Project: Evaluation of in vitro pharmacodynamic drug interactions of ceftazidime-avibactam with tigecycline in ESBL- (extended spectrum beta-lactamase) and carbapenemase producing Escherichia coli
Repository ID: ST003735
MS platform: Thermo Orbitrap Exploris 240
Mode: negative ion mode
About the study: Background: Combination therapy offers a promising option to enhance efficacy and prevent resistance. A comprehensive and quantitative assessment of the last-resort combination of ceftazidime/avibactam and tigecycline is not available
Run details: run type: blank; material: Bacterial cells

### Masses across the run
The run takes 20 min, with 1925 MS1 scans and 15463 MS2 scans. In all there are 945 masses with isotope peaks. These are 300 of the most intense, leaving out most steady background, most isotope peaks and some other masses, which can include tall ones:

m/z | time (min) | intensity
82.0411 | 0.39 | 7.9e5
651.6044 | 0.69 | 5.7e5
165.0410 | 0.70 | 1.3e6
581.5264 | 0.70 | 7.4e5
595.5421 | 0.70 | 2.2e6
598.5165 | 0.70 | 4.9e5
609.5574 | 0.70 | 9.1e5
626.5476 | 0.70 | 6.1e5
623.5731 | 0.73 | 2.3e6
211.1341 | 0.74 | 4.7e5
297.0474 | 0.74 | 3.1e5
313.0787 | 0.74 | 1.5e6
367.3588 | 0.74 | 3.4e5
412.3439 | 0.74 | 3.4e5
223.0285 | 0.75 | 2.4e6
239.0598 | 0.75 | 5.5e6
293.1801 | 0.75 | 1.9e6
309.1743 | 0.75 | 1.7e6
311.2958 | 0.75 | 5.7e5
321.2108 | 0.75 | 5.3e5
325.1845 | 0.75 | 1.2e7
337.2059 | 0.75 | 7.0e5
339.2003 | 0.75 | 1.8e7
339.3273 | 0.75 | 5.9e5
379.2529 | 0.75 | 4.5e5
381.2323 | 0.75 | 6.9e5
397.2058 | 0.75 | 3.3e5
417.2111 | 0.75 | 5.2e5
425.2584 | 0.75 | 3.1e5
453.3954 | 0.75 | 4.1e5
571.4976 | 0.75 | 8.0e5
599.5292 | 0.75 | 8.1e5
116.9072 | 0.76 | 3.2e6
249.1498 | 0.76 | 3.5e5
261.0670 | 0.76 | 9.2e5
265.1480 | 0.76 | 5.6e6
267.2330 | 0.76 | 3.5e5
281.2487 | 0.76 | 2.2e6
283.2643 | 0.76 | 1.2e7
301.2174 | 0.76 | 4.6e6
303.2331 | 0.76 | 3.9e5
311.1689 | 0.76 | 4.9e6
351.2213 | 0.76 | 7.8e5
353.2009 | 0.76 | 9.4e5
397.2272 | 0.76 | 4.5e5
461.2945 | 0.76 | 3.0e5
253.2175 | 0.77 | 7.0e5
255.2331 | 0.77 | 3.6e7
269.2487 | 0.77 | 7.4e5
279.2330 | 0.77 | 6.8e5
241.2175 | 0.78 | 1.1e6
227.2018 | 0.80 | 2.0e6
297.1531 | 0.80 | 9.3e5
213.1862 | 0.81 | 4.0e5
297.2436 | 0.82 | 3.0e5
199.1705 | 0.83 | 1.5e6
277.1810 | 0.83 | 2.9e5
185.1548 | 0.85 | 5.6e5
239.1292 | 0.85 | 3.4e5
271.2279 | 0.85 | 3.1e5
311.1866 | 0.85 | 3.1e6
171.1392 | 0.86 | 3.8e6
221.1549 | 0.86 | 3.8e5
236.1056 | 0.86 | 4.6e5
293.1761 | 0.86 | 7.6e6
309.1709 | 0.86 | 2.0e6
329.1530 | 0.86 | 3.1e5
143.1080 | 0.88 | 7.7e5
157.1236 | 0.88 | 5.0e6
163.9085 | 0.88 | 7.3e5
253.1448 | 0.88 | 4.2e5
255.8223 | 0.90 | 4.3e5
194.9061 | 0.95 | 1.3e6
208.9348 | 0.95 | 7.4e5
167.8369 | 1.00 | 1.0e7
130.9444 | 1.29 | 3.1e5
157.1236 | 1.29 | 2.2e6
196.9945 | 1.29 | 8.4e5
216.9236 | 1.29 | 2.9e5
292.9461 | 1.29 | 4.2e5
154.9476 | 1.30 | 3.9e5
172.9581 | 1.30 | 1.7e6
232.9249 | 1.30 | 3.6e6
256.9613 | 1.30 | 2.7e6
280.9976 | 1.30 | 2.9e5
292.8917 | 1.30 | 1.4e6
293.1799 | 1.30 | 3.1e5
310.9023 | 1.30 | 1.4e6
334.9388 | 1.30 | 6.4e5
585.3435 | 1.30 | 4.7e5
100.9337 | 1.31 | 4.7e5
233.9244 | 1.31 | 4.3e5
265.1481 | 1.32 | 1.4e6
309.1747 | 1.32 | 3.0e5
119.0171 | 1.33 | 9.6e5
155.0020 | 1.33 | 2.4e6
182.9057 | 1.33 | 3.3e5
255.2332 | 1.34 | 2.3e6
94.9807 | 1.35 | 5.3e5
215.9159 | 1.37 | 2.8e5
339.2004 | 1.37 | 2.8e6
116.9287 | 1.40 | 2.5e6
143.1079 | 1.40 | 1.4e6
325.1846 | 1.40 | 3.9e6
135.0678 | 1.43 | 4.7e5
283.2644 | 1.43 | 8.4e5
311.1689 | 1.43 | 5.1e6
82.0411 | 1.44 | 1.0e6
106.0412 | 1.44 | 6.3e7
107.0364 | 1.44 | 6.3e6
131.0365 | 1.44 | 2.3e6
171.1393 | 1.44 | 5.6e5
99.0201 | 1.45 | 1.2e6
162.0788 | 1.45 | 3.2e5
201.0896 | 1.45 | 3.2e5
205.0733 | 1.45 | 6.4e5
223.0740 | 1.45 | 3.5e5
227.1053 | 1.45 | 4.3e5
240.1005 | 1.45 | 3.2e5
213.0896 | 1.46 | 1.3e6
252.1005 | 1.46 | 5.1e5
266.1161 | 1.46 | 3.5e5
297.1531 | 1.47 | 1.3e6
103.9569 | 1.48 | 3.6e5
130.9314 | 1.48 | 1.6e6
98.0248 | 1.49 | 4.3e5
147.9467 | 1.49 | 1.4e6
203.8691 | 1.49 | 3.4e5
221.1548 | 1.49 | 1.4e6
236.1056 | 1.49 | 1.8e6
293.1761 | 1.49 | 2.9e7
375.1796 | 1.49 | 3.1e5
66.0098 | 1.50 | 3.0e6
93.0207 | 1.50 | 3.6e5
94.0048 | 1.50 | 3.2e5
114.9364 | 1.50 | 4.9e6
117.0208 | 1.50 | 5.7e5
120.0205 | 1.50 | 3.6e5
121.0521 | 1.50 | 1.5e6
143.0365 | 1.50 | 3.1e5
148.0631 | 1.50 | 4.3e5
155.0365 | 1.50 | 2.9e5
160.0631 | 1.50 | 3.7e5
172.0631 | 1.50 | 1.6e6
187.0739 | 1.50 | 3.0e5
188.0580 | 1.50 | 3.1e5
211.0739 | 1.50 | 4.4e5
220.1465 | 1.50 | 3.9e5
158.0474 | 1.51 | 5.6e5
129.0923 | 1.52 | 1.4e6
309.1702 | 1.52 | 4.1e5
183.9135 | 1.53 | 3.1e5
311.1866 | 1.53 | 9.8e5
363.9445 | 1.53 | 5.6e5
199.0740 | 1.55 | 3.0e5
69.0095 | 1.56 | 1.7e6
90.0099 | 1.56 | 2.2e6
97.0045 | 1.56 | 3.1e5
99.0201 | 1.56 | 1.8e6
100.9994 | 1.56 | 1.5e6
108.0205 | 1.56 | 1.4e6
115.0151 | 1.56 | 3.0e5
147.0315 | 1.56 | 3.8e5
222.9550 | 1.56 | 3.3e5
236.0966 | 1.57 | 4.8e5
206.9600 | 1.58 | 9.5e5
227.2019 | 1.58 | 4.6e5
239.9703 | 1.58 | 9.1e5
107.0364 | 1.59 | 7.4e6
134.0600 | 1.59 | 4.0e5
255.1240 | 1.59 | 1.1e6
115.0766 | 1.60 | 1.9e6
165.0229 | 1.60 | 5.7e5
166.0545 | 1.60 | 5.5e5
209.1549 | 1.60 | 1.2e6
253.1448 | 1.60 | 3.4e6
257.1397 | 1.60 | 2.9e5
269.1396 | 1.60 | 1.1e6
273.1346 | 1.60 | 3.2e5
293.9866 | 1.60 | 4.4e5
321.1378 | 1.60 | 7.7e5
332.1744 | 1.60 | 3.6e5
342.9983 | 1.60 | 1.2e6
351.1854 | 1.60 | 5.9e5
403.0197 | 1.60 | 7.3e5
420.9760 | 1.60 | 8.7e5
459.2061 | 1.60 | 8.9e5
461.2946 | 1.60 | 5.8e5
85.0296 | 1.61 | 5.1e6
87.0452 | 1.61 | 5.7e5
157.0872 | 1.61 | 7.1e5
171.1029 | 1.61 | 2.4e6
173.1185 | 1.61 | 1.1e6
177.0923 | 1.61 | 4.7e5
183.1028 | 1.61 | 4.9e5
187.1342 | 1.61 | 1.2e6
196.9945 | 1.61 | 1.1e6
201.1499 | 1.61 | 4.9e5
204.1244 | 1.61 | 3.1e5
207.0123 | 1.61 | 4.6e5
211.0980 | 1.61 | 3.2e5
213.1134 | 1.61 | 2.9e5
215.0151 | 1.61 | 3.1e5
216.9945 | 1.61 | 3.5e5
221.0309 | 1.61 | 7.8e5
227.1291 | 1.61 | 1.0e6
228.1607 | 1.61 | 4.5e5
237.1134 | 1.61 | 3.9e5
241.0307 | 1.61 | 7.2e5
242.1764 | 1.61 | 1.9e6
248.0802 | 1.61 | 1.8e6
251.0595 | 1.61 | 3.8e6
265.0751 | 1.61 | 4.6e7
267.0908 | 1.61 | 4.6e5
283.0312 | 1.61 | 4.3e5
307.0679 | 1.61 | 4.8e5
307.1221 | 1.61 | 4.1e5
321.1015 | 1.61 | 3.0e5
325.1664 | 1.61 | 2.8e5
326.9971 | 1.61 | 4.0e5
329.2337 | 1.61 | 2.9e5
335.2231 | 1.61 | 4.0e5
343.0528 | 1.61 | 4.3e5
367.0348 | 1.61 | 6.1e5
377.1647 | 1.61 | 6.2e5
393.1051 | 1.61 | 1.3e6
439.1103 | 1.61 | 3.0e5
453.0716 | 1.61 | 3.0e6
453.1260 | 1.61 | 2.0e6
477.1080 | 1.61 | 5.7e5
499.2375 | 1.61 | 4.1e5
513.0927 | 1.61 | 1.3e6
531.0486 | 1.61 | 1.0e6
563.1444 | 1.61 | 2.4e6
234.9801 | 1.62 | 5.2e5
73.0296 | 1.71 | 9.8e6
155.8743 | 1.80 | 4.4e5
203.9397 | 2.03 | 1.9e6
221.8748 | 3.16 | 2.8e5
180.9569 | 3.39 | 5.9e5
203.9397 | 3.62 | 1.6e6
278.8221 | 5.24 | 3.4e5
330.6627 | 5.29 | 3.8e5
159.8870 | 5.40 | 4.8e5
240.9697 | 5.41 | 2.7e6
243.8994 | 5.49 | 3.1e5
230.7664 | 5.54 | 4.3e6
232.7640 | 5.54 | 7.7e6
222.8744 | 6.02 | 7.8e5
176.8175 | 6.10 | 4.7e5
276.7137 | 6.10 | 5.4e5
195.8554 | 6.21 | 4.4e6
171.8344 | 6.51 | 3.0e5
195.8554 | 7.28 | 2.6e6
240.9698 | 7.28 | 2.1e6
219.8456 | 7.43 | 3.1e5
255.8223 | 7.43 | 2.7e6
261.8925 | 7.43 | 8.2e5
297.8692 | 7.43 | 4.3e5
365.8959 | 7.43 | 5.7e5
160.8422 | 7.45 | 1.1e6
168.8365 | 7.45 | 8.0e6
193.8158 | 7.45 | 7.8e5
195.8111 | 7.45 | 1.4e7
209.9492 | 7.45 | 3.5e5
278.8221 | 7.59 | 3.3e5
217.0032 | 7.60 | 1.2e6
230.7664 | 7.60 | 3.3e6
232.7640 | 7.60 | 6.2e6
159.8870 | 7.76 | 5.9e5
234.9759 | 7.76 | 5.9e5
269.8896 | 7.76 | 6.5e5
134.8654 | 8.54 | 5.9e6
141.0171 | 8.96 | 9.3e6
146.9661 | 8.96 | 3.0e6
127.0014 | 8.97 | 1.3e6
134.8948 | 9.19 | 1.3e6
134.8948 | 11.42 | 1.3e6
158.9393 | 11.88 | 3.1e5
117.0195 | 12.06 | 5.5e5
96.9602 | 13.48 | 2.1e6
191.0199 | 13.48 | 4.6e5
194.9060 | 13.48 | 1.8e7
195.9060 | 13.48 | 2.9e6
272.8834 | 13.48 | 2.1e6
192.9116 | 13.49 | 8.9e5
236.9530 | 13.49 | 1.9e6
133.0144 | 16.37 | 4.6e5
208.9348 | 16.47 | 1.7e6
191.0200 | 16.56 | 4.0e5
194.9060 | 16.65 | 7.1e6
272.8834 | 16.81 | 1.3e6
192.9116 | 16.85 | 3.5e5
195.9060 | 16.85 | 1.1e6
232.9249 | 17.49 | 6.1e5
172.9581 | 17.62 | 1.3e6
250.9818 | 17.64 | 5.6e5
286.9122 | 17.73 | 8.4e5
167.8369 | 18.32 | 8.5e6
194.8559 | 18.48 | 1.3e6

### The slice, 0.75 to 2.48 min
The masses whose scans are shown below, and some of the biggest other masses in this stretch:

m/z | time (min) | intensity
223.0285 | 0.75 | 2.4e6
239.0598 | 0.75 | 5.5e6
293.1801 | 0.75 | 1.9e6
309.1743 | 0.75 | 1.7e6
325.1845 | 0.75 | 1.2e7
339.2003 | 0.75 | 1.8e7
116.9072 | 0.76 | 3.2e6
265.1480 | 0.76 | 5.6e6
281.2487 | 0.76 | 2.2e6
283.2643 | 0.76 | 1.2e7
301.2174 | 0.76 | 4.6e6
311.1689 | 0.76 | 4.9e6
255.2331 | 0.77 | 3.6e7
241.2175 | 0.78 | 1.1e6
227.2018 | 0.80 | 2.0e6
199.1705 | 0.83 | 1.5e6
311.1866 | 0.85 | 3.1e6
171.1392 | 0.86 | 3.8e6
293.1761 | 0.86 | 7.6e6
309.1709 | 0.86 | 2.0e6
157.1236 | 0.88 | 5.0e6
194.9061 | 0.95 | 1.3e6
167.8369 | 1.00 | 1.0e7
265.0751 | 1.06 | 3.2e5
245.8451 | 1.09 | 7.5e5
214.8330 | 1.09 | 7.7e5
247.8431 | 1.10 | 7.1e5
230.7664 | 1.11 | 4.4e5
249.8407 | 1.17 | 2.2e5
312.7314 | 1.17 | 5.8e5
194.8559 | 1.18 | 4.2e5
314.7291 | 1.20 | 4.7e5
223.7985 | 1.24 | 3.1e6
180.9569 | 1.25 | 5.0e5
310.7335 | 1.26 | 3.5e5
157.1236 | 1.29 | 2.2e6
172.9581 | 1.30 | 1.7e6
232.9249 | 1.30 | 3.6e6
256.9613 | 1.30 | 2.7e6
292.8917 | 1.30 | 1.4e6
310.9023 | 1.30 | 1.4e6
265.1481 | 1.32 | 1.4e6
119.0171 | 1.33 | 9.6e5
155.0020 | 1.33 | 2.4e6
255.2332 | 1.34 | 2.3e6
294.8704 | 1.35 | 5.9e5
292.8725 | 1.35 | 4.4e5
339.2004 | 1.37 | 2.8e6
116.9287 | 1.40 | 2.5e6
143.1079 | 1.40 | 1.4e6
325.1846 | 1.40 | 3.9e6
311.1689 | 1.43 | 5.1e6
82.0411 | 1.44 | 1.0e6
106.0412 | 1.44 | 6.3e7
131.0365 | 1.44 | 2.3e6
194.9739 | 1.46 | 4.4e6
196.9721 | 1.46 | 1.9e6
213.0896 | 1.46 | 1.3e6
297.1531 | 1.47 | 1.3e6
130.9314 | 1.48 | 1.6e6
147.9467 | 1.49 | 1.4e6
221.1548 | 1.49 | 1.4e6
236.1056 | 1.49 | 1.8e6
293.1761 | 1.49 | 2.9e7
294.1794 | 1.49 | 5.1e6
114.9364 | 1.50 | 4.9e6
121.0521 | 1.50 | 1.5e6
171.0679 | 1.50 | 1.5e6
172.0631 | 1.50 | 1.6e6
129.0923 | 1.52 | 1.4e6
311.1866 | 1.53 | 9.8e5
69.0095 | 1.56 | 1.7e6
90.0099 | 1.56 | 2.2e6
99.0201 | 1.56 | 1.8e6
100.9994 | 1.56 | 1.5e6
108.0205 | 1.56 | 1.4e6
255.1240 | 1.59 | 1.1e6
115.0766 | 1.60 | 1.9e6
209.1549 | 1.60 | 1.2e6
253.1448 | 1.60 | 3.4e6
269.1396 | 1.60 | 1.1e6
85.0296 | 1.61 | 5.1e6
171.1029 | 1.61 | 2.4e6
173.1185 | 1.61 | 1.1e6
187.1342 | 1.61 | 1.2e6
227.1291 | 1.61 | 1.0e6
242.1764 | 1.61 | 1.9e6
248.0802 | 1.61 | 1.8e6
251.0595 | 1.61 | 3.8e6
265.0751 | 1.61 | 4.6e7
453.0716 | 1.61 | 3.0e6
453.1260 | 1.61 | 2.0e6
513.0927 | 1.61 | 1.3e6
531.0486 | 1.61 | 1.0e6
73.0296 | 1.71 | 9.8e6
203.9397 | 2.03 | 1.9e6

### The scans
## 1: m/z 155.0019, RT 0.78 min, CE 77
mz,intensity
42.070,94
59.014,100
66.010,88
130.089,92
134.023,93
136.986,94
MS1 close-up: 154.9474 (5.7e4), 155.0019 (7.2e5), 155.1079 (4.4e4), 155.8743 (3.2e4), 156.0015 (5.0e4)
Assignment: Composition C3H7O5S-; not identified further. This scan alone may not settle the call. Some main peaks are unassigned, so the spectrum may be mixed.

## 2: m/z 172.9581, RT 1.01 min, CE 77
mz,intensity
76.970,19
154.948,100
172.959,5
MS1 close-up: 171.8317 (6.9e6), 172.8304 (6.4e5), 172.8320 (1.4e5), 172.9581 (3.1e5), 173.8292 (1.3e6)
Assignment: Precursor loses H2O to 154.948. Ion formula probably C2H5O5S2-. This scan alone may not settle the call. The spectrum may be mixed.

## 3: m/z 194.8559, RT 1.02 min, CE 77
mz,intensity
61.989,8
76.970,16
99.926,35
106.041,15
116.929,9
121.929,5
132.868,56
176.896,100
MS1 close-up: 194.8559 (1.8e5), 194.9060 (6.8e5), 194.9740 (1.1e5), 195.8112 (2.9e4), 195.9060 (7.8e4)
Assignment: Likely inorganic or metal-containing ion. The spectrum may be mixed.

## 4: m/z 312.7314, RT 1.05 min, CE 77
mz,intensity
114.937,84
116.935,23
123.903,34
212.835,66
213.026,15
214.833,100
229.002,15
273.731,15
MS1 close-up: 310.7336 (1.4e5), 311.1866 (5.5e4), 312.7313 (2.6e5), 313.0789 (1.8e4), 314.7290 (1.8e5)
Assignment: Likely inorganic or metal-containing ion.

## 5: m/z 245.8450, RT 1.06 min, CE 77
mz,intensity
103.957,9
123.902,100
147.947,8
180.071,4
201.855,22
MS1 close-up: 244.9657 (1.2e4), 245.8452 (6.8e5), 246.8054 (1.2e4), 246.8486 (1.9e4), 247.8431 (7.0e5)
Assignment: Likely inorganic or metal-containing ion.

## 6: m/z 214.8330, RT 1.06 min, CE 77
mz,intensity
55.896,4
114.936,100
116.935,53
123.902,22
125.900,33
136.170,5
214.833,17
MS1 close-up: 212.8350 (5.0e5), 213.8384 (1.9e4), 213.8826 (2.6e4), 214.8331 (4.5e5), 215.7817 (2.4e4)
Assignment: Likely inorganic or metal-containing ion.

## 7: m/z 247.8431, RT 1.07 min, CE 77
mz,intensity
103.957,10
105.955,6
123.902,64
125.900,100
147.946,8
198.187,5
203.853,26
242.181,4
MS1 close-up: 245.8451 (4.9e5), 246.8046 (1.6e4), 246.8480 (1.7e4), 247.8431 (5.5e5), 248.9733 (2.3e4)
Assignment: Likely inorganic or metal-containing ion.

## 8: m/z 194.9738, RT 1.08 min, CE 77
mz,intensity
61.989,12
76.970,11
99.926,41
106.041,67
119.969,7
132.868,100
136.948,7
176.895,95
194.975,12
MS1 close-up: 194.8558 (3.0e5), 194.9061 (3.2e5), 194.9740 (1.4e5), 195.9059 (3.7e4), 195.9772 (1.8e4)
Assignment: Likely inorganic or metal-containing ion. The spectrum may be mixed.

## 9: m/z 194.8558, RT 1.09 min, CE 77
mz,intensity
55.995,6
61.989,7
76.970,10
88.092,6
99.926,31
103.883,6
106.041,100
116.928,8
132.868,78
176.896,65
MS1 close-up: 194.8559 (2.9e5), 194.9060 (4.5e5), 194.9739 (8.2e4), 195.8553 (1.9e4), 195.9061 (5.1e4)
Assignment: Likely inorganic or metal-containing ion. This scan alone may not settle the call. The spectrum may be mixed.

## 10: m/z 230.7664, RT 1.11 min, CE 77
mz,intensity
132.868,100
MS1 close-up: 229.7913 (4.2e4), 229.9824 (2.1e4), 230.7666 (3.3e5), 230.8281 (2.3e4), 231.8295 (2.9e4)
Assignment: Likely inorganic or metal-containing ion.

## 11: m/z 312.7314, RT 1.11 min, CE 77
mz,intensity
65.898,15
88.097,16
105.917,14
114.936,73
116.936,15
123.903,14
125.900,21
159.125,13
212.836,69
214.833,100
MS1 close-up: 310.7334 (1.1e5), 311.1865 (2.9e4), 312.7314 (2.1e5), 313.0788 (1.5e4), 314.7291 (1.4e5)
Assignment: Likely inorganic or metal-containing ion.

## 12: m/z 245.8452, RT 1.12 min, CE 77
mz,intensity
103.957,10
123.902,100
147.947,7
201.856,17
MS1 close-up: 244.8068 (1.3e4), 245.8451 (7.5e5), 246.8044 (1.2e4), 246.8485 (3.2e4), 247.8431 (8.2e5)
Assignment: Likely inorganic or metal-containing ion.

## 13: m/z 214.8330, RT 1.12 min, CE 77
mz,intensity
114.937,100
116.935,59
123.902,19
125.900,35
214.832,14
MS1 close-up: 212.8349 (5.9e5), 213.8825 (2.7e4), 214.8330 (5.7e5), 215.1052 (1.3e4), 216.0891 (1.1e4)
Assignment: Likely inorganic or metal-containing ion.

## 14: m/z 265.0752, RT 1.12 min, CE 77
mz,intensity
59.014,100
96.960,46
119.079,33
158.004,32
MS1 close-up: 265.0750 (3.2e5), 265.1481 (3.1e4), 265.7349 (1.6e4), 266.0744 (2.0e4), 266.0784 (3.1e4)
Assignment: Likely formula C10H18O6S ([M-H]-, ion C10H17O6S-).

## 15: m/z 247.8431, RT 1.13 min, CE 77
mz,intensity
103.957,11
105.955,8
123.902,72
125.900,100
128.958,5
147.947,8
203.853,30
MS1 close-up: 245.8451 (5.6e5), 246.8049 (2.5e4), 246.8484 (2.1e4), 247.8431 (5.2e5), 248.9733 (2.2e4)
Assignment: Likely inorganic or metal-containing ion.

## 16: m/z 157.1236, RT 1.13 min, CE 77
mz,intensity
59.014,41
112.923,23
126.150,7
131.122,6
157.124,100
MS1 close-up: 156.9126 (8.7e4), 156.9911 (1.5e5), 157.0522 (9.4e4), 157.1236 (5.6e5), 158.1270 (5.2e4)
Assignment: Ion formula probably C9H17O2-.
Structure candidates for C9H18O2 [M-H]-, most likely first:
  0.32 Heptyl acetate, CCCCCCCOC(C)=O
  0.68 something else

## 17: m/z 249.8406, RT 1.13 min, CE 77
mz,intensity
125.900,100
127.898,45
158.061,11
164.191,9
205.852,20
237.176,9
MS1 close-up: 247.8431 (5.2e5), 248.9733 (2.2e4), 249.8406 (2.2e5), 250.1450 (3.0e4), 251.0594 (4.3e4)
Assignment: Likely inorganic or metal-containing ion.

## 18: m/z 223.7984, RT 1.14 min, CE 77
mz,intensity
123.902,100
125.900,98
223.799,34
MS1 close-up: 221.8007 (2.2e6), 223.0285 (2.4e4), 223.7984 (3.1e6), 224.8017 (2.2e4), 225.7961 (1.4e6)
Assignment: Likely inorganic or metal-containing ion. This scan alone may not settle the call.

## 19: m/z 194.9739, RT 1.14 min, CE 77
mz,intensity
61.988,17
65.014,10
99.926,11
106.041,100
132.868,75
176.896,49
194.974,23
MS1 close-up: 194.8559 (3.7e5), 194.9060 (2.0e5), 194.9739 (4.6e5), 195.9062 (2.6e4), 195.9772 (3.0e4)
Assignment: Likely inorganic or metal-containing ion. This scan alone may not settle the call. The spectrum may be mixed.

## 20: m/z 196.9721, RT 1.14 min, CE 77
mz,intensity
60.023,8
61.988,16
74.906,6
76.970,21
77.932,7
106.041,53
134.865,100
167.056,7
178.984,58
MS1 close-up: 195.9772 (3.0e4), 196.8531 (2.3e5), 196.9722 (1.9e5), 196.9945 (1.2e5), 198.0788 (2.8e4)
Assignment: Likely inorganic or metal-containing ion. The spectrum may be mixed.

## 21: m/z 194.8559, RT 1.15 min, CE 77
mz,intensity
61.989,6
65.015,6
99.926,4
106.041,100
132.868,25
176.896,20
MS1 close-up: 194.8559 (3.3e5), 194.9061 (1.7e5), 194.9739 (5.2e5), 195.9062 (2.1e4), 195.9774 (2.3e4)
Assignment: Likely inorganic or metal-containing ion. This scan alone may not settle the call. The spectrum may be mixed.

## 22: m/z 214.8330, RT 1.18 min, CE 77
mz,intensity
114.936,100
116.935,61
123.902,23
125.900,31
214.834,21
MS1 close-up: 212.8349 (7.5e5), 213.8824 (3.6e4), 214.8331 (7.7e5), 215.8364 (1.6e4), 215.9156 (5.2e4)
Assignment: Likely inorganic or metal-containing ion.

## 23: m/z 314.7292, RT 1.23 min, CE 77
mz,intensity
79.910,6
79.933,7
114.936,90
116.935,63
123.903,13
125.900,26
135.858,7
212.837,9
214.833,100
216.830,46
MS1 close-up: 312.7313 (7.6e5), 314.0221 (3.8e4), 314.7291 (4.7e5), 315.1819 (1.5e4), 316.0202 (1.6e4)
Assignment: Likely inorganic or metal-containing ion.

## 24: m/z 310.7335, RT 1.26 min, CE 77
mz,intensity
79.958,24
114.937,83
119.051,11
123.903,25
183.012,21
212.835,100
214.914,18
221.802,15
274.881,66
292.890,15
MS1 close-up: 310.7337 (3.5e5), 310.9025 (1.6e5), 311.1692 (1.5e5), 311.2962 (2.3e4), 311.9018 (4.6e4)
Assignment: Likely inorganic or metal-containing ion.

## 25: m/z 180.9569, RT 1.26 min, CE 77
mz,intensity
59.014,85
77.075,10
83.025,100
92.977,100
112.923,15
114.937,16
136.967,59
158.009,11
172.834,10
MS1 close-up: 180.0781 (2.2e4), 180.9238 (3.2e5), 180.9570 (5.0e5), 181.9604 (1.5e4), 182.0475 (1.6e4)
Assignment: Precursor loses CO2 to 136.967. No formula scored well. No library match.

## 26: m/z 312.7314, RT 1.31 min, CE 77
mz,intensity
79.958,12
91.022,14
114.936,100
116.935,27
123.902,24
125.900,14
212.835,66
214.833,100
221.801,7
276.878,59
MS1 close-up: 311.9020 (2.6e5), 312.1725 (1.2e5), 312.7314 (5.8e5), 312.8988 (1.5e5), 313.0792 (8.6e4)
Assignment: Likely inorganic or metal-containing ion.

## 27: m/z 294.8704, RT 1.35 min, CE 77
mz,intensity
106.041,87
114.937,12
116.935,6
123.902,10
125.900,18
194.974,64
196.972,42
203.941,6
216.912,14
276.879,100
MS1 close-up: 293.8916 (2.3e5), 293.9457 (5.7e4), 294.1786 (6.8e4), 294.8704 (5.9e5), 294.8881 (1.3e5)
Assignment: Likely inorganic or metal-containing ion.

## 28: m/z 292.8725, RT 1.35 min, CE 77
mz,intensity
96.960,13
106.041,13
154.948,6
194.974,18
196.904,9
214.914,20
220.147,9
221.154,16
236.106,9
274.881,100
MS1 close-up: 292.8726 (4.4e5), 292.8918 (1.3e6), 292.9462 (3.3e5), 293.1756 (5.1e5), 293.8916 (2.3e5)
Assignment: Likely inorganic or metal-containing ion. The spectrum may be mixed.

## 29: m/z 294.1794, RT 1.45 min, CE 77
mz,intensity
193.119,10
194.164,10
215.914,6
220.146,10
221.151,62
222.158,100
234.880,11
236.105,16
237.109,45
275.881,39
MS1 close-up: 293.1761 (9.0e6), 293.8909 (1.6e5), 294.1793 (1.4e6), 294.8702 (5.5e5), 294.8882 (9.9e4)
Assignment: Composition C17H25O4-; not identified further. The selected precursor is its M+1 isotope peak.

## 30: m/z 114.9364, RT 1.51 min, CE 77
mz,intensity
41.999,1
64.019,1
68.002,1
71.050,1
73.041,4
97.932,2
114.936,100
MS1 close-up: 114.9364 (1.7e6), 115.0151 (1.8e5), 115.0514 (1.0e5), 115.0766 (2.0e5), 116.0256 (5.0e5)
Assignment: No formula scored well. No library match.

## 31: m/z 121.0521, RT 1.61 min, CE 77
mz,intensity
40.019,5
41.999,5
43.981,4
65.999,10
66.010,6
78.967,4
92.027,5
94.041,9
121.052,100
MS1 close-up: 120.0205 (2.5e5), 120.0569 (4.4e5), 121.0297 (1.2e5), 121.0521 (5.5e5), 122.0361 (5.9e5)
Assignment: Precursor loses HCN to 94.041. Ion formula probably C5H5N4-.

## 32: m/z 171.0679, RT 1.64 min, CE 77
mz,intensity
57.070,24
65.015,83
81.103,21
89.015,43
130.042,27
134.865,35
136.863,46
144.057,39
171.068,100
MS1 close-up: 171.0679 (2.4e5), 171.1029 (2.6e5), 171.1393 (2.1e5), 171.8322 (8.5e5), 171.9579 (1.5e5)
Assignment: Precursor loses HCN to 144.057. Likely formula C9H8N4 ([M-H]-, ion C9H7N4-). This scan alone may not settle the call. The spectrum may be mixed.
Structure candidates for C9H8N4 [M-H]-, most likely first:
  0.42 2-amino-4,6-dimethylpyridine-3,5-dicarbonitrile, Cc1nc(N)c(C#N)c(C)c1C#N
  0.03 3,3-bis(cyanomethyl)pentanedinitrile, N#CCC(CC#N)(CC#N)CC#N
  0.55 something else

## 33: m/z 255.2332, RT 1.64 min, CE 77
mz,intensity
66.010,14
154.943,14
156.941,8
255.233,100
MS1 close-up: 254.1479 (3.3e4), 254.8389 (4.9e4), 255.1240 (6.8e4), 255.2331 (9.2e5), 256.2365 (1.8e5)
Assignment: Ion formula probably C16H31O2-.

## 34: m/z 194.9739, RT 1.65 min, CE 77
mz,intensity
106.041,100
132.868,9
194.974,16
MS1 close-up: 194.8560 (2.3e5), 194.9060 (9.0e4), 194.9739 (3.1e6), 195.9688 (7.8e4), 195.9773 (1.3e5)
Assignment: Likely inorganic or metal-containing ion. This scan alone may not settle the call.

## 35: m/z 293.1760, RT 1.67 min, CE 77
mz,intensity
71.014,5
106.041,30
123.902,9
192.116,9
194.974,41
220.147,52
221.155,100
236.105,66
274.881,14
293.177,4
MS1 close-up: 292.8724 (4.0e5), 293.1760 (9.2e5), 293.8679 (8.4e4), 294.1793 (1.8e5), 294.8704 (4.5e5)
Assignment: Formula candidates: C17H25O4- 0.79. The first would be C15H22O2 as [M+CH3COO]-. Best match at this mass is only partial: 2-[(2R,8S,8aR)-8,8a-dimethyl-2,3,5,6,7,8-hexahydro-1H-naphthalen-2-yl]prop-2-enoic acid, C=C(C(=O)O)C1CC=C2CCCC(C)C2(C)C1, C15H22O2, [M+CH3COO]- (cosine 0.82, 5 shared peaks).

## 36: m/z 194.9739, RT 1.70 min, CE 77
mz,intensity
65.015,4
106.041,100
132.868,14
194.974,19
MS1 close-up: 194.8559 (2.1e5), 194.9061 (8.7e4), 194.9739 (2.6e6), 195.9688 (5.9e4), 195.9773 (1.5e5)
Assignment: Likely inorganic or metal-containing ion. This scan alone may not settle the call.

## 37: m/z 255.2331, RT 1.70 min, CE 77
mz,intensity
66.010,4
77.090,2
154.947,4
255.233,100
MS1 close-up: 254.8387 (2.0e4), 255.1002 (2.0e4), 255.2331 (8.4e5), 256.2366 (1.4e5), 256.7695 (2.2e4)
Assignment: Ion formula probably C16H31O2-.

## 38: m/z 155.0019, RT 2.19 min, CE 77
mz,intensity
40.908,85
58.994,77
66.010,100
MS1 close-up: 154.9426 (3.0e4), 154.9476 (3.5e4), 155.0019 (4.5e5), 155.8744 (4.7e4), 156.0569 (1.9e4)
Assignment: Ion formula probably C3H7O5S-. This scan alone may not settle the call.

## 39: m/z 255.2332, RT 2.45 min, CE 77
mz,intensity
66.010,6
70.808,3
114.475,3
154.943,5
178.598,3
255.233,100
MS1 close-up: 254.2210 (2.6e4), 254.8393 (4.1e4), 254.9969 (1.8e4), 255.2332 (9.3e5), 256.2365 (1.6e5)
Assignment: Ion formula probably C16H31O2-. This scan alone may not settle the call.

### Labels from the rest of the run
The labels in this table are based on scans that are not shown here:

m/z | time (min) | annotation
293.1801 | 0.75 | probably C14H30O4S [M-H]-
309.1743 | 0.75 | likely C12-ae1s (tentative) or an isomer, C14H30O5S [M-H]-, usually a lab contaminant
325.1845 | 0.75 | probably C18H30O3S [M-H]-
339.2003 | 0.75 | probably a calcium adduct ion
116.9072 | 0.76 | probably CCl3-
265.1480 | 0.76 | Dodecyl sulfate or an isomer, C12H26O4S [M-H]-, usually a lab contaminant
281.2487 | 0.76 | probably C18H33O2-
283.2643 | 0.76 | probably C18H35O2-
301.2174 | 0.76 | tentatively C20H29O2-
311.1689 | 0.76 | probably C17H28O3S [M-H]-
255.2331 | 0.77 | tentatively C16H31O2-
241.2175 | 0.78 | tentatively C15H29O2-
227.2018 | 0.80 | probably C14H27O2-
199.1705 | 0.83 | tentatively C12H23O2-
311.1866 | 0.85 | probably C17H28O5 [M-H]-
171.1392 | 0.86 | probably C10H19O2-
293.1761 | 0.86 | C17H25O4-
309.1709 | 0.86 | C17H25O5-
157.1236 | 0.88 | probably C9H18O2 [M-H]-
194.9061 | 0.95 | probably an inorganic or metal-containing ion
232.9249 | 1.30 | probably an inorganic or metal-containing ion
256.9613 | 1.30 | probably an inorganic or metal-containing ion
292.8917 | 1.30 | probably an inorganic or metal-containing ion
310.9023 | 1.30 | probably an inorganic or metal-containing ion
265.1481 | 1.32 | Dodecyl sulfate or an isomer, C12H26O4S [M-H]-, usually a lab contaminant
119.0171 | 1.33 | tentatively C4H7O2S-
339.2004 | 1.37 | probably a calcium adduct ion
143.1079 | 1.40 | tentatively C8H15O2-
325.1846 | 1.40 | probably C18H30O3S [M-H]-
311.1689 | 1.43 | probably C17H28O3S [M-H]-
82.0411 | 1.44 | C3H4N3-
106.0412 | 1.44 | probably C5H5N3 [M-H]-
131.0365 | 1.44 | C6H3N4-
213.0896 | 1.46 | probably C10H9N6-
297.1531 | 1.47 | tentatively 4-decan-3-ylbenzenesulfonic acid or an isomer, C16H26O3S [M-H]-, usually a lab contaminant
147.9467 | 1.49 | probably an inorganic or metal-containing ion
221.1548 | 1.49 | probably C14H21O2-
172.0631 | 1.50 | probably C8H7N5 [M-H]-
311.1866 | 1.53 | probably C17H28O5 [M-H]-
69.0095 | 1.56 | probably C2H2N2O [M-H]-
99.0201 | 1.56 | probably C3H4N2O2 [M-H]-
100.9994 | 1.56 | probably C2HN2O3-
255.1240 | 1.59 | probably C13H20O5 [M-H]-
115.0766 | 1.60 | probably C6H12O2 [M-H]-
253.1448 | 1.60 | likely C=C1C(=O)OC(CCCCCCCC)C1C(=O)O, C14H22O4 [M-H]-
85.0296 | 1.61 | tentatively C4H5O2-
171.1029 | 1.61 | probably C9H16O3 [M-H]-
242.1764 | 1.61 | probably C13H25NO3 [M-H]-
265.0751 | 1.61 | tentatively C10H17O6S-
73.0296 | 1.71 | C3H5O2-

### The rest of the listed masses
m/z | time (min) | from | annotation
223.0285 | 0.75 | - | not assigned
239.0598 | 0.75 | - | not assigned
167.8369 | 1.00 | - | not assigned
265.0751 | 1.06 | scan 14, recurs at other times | probably C10H18O6S [M-H]- (perhaps background, or a peak's tail)
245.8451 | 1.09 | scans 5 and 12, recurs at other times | probably an inorganic or metal-containing ion (perhaps background, or a peak's tail)
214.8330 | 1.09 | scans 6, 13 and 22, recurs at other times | probably an inorganic or metal-containing ion (perhaps background, or a peak's tail)
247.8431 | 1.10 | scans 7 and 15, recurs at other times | probably an inorganic or metal-containing ion (perhaps background, or a peak's tail)
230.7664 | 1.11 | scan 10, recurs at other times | probably an inorganic or metal-containing ion (perhaps background, or a peak's tail)
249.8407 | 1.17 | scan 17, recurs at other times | probably an inorganic or metal-containing ion (perhaps background, or a peak's tail)
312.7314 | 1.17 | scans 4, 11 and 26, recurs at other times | probably an inorganic or metal-containing ion (perhaps background, or a peak's tail)
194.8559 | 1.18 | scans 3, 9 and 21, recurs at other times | probably an inorganic or metal-containing ion (perhaps background, or a peak's tail)
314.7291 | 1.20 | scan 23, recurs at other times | probably an inorganic or metal-containing ion (perhaps background, or a peak's tail)
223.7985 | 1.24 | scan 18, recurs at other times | probably an inorganic or metal-containing ion (perhaps background, or a peak's tail)
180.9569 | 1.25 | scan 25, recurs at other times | not assigned (perhaps background, or a peak's tail)
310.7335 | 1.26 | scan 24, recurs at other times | probably an inorganic or metal-containing ion (perhaps background, or a peak's tail)
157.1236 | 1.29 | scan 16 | tentatively C9H17O2-
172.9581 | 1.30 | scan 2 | tentatively C2H5O5S2- (the spectrum may be mixed)
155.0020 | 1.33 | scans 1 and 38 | probably C3H7O5S- (the spectrum may be mixed)
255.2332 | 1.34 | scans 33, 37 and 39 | tentatively C16H31O2-
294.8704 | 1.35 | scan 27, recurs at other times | probably an inorganic or metal-containing ion (perhaps background, or a peak's tail)
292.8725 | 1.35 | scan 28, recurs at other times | probably an inorganic or metal-containing ion (perhaps background, or a peak's tail)
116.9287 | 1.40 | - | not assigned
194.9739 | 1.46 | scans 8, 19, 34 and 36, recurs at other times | probably an inorganic or metal-containing ion (perhaps background, or a peak's tail)
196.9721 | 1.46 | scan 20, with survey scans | probably an isotope peak of 194.9739
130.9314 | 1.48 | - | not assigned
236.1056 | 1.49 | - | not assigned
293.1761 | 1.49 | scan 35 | not assigned
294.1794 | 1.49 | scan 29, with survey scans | probably an isotope peak of 293.1761
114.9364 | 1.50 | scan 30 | not assigned
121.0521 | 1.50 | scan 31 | tentatively C5H5N4-
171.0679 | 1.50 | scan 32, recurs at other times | probably C9H8N4 [M-H]- (the spectrum may be mixed) (perhaps background, or a peak's tail)
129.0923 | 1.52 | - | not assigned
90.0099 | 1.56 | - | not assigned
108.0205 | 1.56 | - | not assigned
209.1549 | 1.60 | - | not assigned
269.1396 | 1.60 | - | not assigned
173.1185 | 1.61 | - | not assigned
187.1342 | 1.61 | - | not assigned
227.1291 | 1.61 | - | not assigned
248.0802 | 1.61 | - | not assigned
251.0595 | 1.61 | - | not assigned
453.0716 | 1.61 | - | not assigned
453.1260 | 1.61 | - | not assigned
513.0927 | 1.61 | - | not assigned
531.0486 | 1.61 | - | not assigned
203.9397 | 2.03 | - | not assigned